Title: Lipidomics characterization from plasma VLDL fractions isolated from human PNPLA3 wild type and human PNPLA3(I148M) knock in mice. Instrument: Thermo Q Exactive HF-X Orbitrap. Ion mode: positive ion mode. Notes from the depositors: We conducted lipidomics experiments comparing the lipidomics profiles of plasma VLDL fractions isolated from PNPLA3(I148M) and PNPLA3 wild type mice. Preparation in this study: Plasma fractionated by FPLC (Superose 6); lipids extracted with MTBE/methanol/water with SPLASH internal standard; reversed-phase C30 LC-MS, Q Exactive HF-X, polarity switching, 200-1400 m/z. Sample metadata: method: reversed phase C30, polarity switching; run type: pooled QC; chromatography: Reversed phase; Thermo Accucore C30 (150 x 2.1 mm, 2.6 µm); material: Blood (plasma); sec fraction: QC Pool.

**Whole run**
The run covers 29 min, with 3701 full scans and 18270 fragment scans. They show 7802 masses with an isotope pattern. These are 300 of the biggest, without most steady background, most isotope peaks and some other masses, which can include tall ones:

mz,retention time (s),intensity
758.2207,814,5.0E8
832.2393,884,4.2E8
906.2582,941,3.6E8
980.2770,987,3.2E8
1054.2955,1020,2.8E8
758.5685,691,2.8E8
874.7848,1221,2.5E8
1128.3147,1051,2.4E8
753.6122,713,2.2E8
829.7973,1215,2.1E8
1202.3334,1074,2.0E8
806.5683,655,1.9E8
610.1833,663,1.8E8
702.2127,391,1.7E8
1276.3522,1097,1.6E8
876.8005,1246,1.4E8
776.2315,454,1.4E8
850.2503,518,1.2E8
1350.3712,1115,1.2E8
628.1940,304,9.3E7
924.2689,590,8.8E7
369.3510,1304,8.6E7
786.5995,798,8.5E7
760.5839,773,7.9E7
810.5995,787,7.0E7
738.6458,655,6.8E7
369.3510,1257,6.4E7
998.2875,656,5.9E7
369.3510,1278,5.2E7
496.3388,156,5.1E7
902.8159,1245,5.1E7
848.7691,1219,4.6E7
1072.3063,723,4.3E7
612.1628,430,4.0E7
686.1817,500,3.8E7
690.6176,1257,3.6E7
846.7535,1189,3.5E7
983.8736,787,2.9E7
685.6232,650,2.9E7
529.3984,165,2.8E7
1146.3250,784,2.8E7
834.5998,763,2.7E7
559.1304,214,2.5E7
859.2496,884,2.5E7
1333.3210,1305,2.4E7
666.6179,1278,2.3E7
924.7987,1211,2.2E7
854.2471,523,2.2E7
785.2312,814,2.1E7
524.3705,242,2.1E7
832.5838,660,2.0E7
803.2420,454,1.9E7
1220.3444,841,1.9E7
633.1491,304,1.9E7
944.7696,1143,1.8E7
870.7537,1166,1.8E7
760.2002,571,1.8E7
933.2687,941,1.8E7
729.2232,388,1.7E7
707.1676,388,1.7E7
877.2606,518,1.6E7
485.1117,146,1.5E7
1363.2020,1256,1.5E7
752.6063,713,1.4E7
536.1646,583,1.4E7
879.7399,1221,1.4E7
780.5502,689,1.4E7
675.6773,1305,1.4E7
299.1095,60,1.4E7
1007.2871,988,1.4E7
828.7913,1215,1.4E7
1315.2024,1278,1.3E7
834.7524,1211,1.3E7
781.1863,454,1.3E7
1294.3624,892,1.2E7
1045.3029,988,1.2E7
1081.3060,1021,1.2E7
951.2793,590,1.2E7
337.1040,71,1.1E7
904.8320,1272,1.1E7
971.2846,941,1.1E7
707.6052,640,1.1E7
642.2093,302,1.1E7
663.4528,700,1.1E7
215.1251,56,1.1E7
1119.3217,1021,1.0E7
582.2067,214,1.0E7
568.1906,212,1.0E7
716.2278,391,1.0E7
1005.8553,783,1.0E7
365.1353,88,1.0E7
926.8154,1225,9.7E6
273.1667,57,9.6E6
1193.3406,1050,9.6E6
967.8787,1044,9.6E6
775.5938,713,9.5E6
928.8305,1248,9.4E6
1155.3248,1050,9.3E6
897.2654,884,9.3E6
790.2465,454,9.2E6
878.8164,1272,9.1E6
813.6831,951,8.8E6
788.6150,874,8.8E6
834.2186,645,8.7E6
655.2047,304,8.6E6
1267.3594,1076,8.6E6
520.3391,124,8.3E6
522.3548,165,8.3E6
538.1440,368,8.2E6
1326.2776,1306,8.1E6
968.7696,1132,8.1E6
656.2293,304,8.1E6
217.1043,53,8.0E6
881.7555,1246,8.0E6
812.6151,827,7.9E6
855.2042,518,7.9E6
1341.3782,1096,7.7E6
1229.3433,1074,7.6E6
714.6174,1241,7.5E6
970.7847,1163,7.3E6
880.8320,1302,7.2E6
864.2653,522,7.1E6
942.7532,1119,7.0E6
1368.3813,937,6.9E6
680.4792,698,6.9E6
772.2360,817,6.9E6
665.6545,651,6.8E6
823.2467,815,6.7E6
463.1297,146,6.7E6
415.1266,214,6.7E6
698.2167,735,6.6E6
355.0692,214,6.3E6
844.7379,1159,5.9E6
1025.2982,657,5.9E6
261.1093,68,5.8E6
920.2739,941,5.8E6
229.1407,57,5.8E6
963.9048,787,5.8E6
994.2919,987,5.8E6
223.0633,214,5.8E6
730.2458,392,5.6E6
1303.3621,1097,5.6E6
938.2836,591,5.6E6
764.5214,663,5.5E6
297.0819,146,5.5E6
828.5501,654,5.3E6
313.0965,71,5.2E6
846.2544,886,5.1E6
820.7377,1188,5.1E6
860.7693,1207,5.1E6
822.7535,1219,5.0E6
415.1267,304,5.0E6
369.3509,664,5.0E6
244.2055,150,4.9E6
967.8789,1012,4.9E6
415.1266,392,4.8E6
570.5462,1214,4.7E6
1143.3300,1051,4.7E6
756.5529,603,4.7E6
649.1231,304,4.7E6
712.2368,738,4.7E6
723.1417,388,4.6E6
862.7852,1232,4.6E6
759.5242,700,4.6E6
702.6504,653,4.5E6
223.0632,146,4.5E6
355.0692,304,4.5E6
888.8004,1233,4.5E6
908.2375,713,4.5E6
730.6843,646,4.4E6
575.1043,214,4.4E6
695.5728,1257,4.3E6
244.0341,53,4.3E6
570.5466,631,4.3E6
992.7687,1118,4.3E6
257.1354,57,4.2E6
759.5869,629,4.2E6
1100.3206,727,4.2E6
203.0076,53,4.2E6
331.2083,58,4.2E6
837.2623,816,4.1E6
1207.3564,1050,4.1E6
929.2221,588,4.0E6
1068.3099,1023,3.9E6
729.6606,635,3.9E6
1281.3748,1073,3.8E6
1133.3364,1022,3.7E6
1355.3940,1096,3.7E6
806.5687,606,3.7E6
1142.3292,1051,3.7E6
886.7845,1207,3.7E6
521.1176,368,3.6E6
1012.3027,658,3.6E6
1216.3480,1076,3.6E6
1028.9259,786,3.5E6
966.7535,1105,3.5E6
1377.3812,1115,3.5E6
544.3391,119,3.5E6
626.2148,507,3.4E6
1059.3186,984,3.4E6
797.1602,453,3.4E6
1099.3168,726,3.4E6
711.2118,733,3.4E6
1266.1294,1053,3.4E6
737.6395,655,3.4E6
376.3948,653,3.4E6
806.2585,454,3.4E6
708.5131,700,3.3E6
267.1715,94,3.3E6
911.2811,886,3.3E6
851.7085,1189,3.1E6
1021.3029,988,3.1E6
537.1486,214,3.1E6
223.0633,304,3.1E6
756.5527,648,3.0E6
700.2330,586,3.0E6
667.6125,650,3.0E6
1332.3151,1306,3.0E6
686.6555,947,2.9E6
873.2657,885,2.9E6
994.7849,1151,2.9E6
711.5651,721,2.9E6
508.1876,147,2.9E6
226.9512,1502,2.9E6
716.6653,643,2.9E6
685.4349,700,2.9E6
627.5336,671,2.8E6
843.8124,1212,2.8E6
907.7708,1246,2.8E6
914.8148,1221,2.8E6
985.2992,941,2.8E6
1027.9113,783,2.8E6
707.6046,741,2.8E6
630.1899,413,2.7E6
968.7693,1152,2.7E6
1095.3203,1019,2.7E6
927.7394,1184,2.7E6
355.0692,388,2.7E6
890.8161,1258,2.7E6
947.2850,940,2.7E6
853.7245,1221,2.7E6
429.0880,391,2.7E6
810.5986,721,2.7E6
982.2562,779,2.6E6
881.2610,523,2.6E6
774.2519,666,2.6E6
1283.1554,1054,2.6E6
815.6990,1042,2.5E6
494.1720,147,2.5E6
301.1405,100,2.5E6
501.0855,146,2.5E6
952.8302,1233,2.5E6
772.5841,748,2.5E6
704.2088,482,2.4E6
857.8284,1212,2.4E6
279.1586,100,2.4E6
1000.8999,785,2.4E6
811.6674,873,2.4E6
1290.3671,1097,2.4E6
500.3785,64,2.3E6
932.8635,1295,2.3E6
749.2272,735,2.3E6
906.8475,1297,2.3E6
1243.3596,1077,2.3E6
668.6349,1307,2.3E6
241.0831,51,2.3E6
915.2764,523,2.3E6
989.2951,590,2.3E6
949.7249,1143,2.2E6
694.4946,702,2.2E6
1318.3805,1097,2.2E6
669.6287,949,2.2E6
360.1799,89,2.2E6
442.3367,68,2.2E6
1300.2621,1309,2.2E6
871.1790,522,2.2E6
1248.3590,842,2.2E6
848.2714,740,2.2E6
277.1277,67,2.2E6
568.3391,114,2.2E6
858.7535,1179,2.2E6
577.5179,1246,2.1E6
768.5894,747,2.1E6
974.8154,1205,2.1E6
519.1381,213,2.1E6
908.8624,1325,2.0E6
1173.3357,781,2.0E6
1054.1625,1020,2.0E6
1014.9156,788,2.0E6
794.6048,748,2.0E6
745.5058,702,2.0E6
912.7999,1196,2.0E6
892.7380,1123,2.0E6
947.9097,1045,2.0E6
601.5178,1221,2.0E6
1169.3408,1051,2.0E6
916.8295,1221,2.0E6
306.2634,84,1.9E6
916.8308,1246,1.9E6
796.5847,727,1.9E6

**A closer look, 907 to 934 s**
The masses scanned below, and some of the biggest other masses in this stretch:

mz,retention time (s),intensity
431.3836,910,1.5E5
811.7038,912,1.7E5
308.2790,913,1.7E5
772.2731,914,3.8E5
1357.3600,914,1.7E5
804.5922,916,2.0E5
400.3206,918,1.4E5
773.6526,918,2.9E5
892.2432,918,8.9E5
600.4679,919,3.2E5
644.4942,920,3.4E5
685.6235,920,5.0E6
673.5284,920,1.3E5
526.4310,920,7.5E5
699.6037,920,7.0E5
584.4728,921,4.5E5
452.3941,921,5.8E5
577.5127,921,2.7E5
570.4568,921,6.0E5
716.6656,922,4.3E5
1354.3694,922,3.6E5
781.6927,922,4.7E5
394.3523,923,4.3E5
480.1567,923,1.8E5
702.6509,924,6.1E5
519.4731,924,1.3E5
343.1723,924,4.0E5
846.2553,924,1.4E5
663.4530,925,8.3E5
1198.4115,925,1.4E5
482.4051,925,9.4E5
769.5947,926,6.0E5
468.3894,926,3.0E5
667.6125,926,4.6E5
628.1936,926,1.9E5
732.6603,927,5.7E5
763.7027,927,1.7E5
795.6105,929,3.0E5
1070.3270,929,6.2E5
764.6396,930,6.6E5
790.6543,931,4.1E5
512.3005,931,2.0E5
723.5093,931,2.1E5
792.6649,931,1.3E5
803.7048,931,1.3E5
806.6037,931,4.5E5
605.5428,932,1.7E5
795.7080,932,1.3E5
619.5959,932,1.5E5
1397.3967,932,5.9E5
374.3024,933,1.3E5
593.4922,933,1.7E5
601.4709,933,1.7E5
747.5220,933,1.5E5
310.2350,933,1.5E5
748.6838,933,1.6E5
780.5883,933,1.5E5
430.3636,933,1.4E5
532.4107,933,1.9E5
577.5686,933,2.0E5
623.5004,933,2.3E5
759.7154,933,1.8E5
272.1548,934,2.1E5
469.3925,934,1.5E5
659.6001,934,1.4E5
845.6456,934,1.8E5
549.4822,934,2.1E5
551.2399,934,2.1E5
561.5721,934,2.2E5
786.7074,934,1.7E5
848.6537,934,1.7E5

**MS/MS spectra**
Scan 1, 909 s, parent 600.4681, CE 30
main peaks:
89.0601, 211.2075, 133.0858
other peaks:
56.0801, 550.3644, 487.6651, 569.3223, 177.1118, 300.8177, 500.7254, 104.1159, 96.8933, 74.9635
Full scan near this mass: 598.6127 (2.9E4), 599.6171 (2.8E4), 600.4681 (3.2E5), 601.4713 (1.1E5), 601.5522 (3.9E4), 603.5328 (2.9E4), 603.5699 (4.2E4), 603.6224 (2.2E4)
Polidocanol, CCCCCCCCCCCCOCCOCCOCCOCCOCCOCCOCCOCCOCCO or a close isomer (C30H62O10, [M+NH4]+). (p = 1.00). Likely class: Organooxygen compounds.
Peak formulas, by exact mass: 89.0601 = C4H9O2+; 133.0858 = C6H13O3+; 177.1118 = C8H17O4+
Possible structures for C30H62O10 [M+NH4]+ (probability): Polidocanol, CCCCCCCCCCCCOCCOCCOCCOCCOCCOCCOCCOCCOCCO, p=0.44; other, p=0.56

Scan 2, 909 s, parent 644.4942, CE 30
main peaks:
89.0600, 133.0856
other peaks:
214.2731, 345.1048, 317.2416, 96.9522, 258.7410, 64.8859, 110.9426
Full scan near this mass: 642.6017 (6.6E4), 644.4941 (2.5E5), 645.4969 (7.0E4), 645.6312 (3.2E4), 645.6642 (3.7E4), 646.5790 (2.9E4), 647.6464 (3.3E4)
[M+NH4]+ of C32H66O11; a weak lead is CCCCCCCCCCCCOCCOCCOCCOCCOCCOCCOCCOCCOCCOCCO or something close to it. (p = 0.60).
Peak formulas, by exact mass: 89.0600 = C4H9O2+; 133.0856 = C6H13O3+

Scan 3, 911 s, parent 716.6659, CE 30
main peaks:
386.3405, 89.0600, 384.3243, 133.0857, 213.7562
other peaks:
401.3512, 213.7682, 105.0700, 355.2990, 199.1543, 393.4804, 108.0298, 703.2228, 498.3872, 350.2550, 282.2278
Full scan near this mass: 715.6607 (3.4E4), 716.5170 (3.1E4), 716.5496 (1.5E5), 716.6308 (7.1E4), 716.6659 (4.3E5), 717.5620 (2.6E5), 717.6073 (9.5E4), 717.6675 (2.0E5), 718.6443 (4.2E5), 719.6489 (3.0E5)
Fragments with one fitting formula: 133.0857 C6H13O3+, 105.0700 C8H9+, 89.0600 C4H9O2+.

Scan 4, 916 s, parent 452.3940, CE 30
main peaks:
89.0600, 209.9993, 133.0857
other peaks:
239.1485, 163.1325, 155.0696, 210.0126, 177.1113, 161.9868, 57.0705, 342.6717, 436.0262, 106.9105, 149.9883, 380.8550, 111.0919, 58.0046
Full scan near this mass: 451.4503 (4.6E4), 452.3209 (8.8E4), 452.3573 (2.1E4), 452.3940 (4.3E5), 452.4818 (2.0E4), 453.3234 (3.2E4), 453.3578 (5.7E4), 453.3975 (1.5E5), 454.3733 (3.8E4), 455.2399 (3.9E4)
[M+NH4]+ of C24H50O6; probably CCCCCCCCCCCCCCOCCOCCOCCOCCOCCO or a near isomer. (p = 0.70). Likely class: Organooxygen compounds. This scan alone may not settle the call.
Peak formulas, by exact mass: 57.0705 = C4H9+; 155.0696 = C8H11O3+; 163.1325 = C8H19O3+; 239.1485 = C10H23O6+

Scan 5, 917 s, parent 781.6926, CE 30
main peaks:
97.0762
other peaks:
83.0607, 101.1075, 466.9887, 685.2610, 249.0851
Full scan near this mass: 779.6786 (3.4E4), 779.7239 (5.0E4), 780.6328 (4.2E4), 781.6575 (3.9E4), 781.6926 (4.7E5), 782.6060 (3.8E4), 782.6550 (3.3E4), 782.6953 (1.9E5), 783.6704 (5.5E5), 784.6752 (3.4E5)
Fragments with one fitting formula: 97.0762 C5H9N2+, 83.0607 C4H7N2+.

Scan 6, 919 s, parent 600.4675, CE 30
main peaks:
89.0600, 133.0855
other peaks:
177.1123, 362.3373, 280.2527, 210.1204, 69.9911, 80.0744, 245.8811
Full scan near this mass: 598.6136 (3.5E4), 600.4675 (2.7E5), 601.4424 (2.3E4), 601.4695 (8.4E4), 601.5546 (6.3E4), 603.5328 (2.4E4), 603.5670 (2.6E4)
Polidocanol, CCCCCCCCCCCCOCCOCCOCCOCCOCCOCCOCCOCCOCCO or a close isomer (C30H62O10, [M+NH4]+). (p = 0.94).
Peak formulas, by exact mass: 89.0600 = C4H9O2+; 133.0855 = C6H13O3+; 177.1123 = C8H17O4+
Possible structures for C30H62O10 [M+NH4]+ (probability): Polidocanol, CCCCCCCCCCCCOCCOCCOCCOCCOCCOCCOCCOCCOCCO, p=0.42; other, p=0.58

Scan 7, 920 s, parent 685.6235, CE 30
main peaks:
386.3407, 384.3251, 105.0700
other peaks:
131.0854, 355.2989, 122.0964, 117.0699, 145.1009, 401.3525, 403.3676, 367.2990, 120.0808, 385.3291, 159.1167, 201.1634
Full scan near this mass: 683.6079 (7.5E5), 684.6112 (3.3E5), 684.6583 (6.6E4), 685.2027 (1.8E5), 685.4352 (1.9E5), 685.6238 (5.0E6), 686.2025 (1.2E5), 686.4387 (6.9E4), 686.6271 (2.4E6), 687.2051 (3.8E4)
Ion formula probably C44H81N2O3+.

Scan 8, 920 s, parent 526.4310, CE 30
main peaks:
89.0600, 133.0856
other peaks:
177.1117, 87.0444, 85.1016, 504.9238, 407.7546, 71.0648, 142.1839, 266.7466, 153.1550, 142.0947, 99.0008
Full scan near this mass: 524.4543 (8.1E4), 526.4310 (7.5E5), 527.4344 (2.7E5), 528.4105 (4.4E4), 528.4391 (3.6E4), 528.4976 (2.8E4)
C27H60NO8+; most likely C27H56O8 as [M+NH4]+. No structure assigned. (p = 0.94). Likely class: Organooxygen compounds.
Peak formulas, by exact mass: 85.1016 = C6H13+; 87.0444 = C4H7O2+
Possible structures for C27H56O8 [M+NH4]+ (probability): CCCCCCCCCCCCCOCCOCCOCCOCCOCCOCCOCCO, p=0.19; CCCCCCCCCCCC(C)OCCOCCOCCOCCOCCOCCOCCO (in silico), p=0.10; other, p=0.71

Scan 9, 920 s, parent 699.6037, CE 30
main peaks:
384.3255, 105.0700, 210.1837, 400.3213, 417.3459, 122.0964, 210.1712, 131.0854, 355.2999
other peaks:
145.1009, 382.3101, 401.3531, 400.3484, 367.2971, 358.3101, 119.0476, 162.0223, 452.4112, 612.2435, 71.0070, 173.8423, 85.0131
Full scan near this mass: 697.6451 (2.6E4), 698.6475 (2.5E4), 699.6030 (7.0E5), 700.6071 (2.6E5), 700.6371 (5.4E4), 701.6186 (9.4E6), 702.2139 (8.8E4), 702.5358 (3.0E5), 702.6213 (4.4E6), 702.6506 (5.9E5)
Ion formula probably C44H79N2O4+. (p = 0.64).
Peak formulas, by exact mass: 105.0700 = C8H9+; 122.0964 = C8H12N+; 131.0854 = C10H11+; 145.1009 = C11H13+; 355.2999 = C25H39O+; 358.3101 = C24H40NO+; 382.3101 = C26H40NO+; 384.3255 = C26H42NO+; 400.3213 = C26H42NO2+; 401.3531 = C26H45N2O+; 452.4112 = C28H54NO3+
Possible structures for C44H78N2O4 [M+H]+ (probability): CCCCCCC(O)CC=CCCCCCCCC(=O)NCc1cccc(CNC(=O)CCCCCCCCCCC(O)CCCCCC)c1 (in silico), p=0.15; other, p=0.85

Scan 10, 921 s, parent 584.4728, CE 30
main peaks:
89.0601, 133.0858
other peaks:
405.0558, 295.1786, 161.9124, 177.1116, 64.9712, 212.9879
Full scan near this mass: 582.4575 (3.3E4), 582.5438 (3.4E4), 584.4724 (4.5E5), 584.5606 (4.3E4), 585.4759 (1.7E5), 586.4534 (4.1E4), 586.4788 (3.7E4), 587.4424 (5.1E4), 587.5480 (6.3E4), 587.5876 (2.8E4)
[M+NH4]+ of C30H62O9; a weak lead is CCCCCCCCCCCCCCOCCOCCOCCOCCOCCOCCOCCOCCO or something close to it. (p = 0.52). Likely class: Organooxygen compounds.
Peak formulas, by exact mass: 89.0601 = C4H9O2+; 133.0858 = C6H13O3+; 177.1116 = C8H17O4+
Possible structures for C30H62O9 [M+NH4]+ (probability): CCCCCCCCCCCCCCOCCOCCOCCOCCOCCOCCOCCOCCO, p=0.45; other, p=0.55

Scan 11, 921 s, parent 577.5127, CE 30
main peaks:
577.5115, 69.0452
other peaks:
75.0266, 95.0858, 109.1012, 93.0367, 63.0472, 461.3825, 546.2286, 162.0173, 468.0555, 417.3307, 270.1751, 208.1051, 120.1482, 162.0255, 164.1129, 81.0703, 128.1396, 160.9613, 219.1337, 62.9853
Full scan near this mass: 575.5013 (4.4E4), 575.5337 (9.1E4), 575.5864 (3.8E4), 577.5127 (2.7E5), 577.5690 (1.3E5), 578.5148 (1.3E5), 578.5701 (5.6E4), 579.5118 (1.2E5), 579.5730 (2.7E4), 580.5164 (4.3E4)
Fragments with one fitting formula: 109.1012 C8H13+, 95.0858 C7H11+, 81.0703 C6H9+, 69.0452 C3H5N2+.

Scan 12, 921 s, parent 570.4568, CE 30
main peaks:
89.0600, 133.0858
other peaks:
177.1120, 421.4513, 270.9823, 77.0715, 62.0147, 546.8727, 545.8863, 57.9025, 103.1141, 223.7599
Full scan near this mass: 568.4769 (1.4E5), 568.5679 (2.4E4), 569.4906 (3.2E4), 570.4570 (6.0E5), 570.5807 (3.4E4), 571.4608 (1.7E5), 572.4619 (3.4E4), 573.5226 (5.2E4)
C29H64NO9+; most likely C29H60O9 as [M+NH4]+. No structure assigned. (p = 0.92). Likely class: Organooxygen compounds.
Peak formulas, by exact mass: 89.0600 = C4H9O2+; 133.0858 = C6H13O3+; 177.1120 = C8H17O4+
Possible structures for C29H60O9 [M+NH4]+ (probability): CCCCCCCCCCCC(C)OCCOCCOCCOCCOCCOCCOCCOCCO, p=0.26; CCCCCCCCCCCCCOCCOCCOCCOCCOCCOCCOCCOCCO, p=0.14; CCCCCCCCCCC(CC)OCCOCCOCCOCCOCCOCCOCCOCCO (in silico), p=0.04; CCCCCCC(CCCCCC)OCCOCCOCCOCCOCCOCCOCCOCCO (in silico), p=0.03; other, p=0.53

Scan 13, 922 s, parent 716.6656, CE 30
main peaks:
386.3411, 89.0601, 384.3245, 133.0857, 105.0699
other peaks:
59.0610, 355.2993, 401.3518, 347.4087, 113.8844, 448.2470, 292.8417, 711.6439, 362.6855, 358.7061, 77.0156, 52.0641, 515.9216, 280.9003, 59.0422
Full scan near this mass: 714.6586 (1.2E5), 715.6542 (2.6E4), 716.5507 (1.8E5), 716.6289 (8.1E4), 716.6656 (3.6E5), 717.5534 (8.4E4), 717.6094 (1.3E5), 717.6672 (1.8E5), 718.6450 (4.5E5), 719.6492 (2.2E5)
Fragments with one fitting formula: 133.0857 C6H13O3+, 105.0699 C8H9+, 89.0601 C4H9O2+.

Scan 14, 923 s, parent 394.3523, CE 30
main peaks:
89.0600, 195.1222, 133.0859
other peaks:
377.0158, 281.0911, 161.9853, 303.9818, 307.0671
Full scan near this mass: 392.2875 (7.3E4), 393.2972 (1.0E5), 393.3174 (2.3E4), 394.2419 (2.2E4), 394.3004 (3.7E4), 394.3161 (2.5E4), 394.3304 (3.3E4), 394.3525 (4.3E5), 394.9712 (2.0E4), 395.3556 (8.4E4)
C21H48NO5+; most likely C21H44O5 as [M+NH4]+. No structure assigned. (p = 0.95).
Peak formulas, by exact mass: 195.1222 = C8H19O5+ (C13H29N lost)
Possible structures for C21H44O5 [M+NH4]+ (probability): 2-[2-[2-(2-tridecoxyethoxy)ethoxy]ethoxy]ethanol, CCCCCCCCCCCCCOCCOCCOCCOCCO, p=0.09; 2-[2-[2-(2-tridecan-7-yloxyethoxy)ethoxy]ethoxy]ethanol, CCCCCCC(CCCCCC)OCCOCCOCCOCCO, p=0.06; CCCCCCCCCCCC(C)OCCOCCOCCOCCO (in silico), p=0.04; other, p=0.81

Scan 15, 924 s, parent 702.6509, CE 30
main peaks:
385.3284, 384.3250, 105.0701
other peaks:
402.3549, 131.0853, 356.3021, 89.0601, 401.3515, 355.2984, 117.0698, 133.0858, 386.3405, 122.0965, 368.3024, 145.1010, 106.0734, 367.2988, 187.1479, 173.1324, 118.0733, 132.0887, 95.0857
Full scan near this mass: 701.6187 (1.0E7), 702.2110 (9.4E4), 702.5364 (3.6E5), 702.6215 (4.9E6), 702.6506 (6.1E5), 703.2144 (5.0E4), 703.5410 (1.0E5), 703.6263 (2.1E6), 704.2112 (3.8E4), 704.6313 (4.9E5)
Fragments with one fitting formula: 133.0858 C6H13O3+, 131.0853 C10H11+, 122.0965 C8H12N+, 117.0698 C9H9+, 105.0701 C8H9+, 89.0601 C4H9O2+. The spectrum may be mixed.

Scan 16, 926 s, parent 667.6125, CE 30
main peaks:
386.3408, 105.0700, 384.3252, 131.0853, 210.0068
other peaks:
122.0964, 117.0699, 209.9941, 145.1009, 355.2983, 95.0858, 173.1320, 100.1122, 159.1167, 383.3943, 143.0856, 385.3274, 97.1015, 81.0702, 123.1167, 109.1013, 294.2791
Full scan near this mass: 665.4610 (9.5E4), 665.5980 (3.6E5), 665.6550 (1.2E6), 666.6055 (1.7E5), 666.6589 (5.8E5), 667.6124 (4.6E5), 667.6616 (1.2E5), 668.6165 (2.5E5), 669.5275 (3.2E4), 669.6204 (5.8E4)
Fragments with one fitting formula: 159.1167 C12H15+, 145.1009 C11H13+, 131.0853 C10H11+, 122.0964 C8H12N+, 117.0699 C9H9+, 105.0700 C8H9+, 100.1122 C6H14N+, 95.0858 C7H11+.

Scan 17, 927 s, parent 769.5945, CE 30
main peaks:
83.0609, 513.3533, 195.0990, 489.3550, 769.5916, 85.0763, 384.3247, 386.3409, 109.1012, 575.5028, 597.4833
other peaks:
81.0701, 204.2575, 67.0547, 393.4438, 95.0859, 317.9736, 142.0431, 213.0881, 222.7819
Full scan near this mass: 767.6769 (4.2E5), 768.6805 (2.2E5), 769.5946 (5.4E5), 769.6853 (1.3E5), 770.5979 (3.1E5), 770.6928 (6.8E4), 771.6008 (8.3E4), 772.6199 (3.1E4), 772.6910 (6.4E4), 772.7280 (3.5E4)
Fragments with one fitting formula: 109.1012 C8H13+, 95.0859 C7H11+, 85.0763 C4H9N2+, 83.0609 C4H7N2+, 81.0701 C6H9+, 67.0547 C5H7+.

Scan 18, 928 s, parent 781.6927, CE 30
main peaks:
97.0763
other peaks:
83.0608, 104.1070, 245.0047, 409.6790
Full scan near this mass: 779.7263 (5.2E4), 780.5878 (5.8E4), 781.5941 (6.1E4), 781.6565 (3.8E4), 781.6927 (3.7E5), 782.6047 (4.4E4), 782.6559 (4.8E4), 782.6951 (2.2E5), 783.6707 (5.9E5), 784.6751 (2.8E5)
Fragments with one fitting formula: 97.0763 C5H9N2+, 83.0608 C4H7N2+.

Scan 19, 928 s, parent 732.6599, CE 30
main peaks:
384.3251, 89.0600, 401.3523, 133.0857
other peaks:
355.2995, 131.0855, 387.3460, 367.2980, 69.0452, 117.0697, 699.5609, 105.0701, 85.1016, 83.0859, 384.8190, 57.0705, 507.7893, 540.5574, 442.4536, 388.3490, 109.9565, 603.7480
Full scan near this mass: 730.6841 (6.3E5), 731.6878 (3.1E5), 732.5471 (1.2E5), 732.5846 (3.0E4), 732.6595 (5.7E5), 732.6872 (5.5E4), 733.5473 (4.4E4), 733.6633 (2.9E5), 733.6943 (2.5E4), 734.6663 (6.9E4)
Fragments with one fitting formula: 133.0857 C6H13O3+, 131.0855 C10H11+, 117.0697 C9H9+, 105.0701 C8H9+, 89.0600 C4H9O2+, 85.1016 C6H13+, 83.0859 C6H11+, 69.0452 C3H5N2+.

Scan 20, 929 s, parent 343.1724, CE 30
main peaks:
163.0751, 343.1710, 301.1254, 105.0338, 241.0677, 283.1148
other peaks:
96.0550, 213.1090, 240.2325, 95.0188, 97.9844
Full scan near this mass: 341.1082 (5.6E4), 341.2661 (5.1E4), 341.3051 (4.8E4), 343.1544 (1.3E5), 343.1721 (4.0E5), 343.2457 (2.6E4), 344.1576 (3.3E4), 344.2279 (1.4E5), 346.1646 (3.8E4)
Losses from the precursor: C3H6 to 301.1254. Tentative formulas, best first: C21H27O2S+ 0.51; C15H28NaO7+ 0.41. Under C21H27O2S+: peaks explained: 301.1254 C18H21O2S+, 283.1148 C18H19OS+, 241.0677 C15H13OS+, 163.0751 C10H11O2+, 105.0338 C7H5O+.

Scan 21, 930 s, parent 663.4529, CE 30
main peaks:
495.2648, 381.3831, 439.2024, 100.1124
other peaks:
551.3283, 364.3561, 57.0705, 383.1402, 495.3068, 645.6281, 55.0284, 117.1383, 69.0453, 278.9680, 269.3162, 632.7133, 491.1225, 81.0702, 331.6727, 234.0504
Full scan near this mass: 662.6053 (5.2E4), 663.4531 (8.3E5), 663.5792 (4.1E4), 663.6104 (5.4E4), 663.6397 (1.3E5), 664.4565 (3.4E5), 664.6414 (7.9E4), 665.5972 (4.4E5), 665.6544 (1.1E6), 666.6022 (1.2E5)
C42H64O4P+; most likely C42H63O4P as [M+H]+. No structure assigned. (p = 0.81).
Peak formulas, by exact mass: 57.0705 = C4H9+; 383.1402 = C22H24O4P+; 439.2024 = C26H32O4P+; 495.2648 = C30H40O4P+ (C12H24 lost); 551.3283 = C34H48O4P+ (C8H16 lost)

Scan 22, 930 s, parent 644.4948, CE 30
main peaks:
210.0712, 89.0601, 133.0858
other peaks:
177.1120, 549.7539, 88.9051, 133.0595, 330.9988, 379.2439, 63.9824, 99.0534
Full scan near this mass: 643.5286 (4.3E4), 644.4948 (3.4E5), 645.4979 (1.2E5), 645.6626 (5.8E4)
Ion formula probably C32H70NO11+. This scan alone may not settle the call. (p = 0.74).
Peak formulas, by exact mass: 89.0601 = C4H9O2+; 133.0858 = C6H13O3+; 177.1120 = C8H17O4+

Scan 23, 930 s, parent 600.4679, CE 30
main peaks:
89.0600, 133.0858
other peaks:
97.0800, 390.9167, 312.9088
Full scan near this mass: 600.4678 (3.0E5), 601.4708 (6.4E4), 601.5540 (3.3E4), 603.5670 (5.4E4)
[M+NH4]+ of C30H62O10; probably Polidocanol, CCCCCCCCCCCCOCCOCCOCCOCCOCCOCCOCCOCCOCCO or a near isomer. (p = 0.77). Likely class: Organooxygen compounds.
Peak formulas, by exact mass: 89.0600 = C4H9O2+; 133.0858 = C6H13O3+
Possible structures for C30H62O10 [M+NH4]+ (probability): Polidocanol, CCCCCCCCCCCCOCCOCCOCCOCCOCCOCCOCCOCCOCCO, p=0.32; CCCCCCOCCOCCOCCOCCOCCOCCOCCOCCOCCOCCCCCC, p=0.06; CCCCCCCOCCOCCOCCOCCOCCOCCOCCOCCOCCOCCCCC, p=0.04; other, p=0.58

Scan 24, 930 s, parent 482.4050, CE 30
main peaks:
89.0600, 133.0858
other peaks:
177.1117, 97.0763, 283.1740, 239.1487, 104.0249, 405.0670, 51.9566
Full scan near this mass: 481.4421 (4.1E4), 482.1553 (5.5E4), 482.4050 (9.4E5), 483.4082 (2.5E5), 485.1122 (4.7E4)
C25H56NO7+; most likely C25H52O7 as [M+NH4]+. No structure assigned. (p = 0.91). Likely class: Organooxygen compounds.
Peak formulas, by exact mass: 239.1487 = C10H23O6+
Possible structures for C25H52O7 [M+NH4]+ (probability): CCCCCCCCCCCCCOCCOCCOCCOCCOCCOCCO, p=0.28; CCCCCCCCCCCC(C)OCCOCCOCCOCCOCCOCCO (in silico), p=0.06; other, p=0.66

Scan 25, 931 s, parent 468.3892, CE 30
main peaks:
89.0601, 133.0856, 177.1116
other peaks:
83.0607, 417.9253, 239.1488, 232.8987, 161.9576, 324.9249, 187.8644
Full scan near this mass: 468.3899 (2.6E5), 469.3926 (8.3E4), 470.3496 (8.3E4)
C24H54NO7+; most likely C24H50O7 as [M+NH4]+. No structure assigned. (p = 0.73). Likely class: Organooxygen compounds.
Peak formulas, by exact mass: 239.1488 = C10H23O6+
Possible structures for C24H50O7 [M+NH4]+ (probability): Hexaethylene glycol monododecyl ether, CCCCCCCCCCCCOCCOCCOCCOCCOCCOCCO, p=0.31; other, p=0.69

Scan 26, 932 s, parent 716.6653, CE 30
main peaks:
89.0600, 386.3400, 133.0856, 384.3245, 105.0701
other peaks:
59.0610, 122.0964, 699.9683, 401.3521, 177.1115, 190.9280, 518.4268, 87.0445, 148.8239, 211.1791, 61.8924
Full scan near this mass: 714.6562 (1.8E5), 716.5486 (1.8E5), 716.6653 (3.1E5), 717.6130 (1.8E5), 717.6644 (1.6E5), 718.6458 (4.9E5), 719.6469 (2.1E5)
Fragments with one fitting formula: 133.0856 C6H13O3+, 122.0964 C8H12N+, 105.0701 C8H9+, 89.0600 C4H9O2+, 87.0445 C4H7O2+.

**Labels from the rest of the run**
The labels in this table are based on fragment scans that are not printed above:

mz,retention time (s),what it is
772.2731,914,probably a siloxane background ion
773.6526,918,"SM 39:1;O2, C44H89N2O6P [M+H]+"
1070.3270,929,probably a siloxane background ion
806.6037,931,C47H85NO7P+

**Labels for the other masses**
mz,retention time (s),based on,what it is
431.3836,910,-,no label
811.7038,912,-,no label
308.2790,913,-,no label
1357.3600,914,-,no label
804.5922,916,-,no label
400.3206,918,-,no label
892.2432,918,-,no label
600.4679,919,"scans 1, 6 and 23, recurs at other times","Polidocanol or an isomer, C30H62O10 [M+NH4]+, usually a lab contaminant (perhaps background, or a peak's tail)"
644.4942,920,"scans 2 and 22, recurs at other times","tentatively CCCCCCCCCCCCOCCOCCOCCOCCOCCOCCOCCOCCOCCOCCO or an isomer, C32H66O11 [M+NH4]+, usually a lab contaminant (perhaps background, or a peak's tail)"
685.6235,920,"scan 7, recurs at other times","tentatively C44H81N2O3+ (perhaps background, or a peak's tail)"
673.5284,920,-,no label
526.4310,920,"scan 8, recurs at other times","probably C27H56O8 [M+NH4]+ (perhaps background, or a peak's tail)"
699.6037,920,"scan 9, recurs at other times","tentatively C44H79N2O4+ (perhaps background, or a peak's tail)"
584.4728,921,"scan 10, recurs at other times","tentatively CCCCCCCCCCCCCCOCCOCCOCCOCCOCCOCCOCCOCCO or an isomer, C30H62O9 [M+NH4]+, usually a lab contaminant (perhaps background, or a peak's tail)"
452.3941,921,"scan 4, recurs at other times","likely CCCCCCCCCCCCCCOCCOCCOCCOCCOCCO or an isomer, C24H50O6 [M+NH4]+, usually a lab contaminant (perhaps background, or a peak's tail)"
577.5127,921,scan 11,no label
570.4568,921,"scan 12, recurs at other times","probably C29H60O9 [M+NH4]+ (perhaps background, or a peak's tail)"
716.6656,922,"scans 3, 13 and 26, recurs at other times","no label (perhaps background, or a peak's tail)"
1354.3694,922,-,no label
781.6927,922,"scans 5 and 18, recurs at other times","no label (perhaps background, or a peak's tail)"
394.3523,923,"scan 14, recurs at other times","probably C21H44O5 [M+NH4]+ (perhaps background, or a peak's tail)"
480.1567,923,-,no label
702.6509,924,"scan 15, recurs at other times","no label (perhaps background, or a peak's tail)"
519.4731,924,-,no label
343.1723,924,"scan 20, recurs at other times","no label (perhaps background, or a peak's tail)"
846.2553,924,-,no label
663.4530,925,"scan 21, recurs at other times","probably C42H63O4P [M+H]+ (perhaps background, or a peak's tail)"
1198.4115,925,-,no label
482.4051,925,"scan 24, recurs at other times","probably C25H52O7 [M+NH4]+ (perhaps background, or a peak's tail)"
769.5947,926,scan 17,no label
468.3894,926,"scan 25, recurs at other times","probably C24H50O7 [M+NH4]+ (perhaps background, or a peak's tail)"
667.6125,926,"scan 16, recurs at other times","no label (perhaps background, or a peak's tail)"
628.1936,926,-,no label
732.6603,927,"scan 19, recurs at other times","no label (perhaps background, or a peak's tail)"
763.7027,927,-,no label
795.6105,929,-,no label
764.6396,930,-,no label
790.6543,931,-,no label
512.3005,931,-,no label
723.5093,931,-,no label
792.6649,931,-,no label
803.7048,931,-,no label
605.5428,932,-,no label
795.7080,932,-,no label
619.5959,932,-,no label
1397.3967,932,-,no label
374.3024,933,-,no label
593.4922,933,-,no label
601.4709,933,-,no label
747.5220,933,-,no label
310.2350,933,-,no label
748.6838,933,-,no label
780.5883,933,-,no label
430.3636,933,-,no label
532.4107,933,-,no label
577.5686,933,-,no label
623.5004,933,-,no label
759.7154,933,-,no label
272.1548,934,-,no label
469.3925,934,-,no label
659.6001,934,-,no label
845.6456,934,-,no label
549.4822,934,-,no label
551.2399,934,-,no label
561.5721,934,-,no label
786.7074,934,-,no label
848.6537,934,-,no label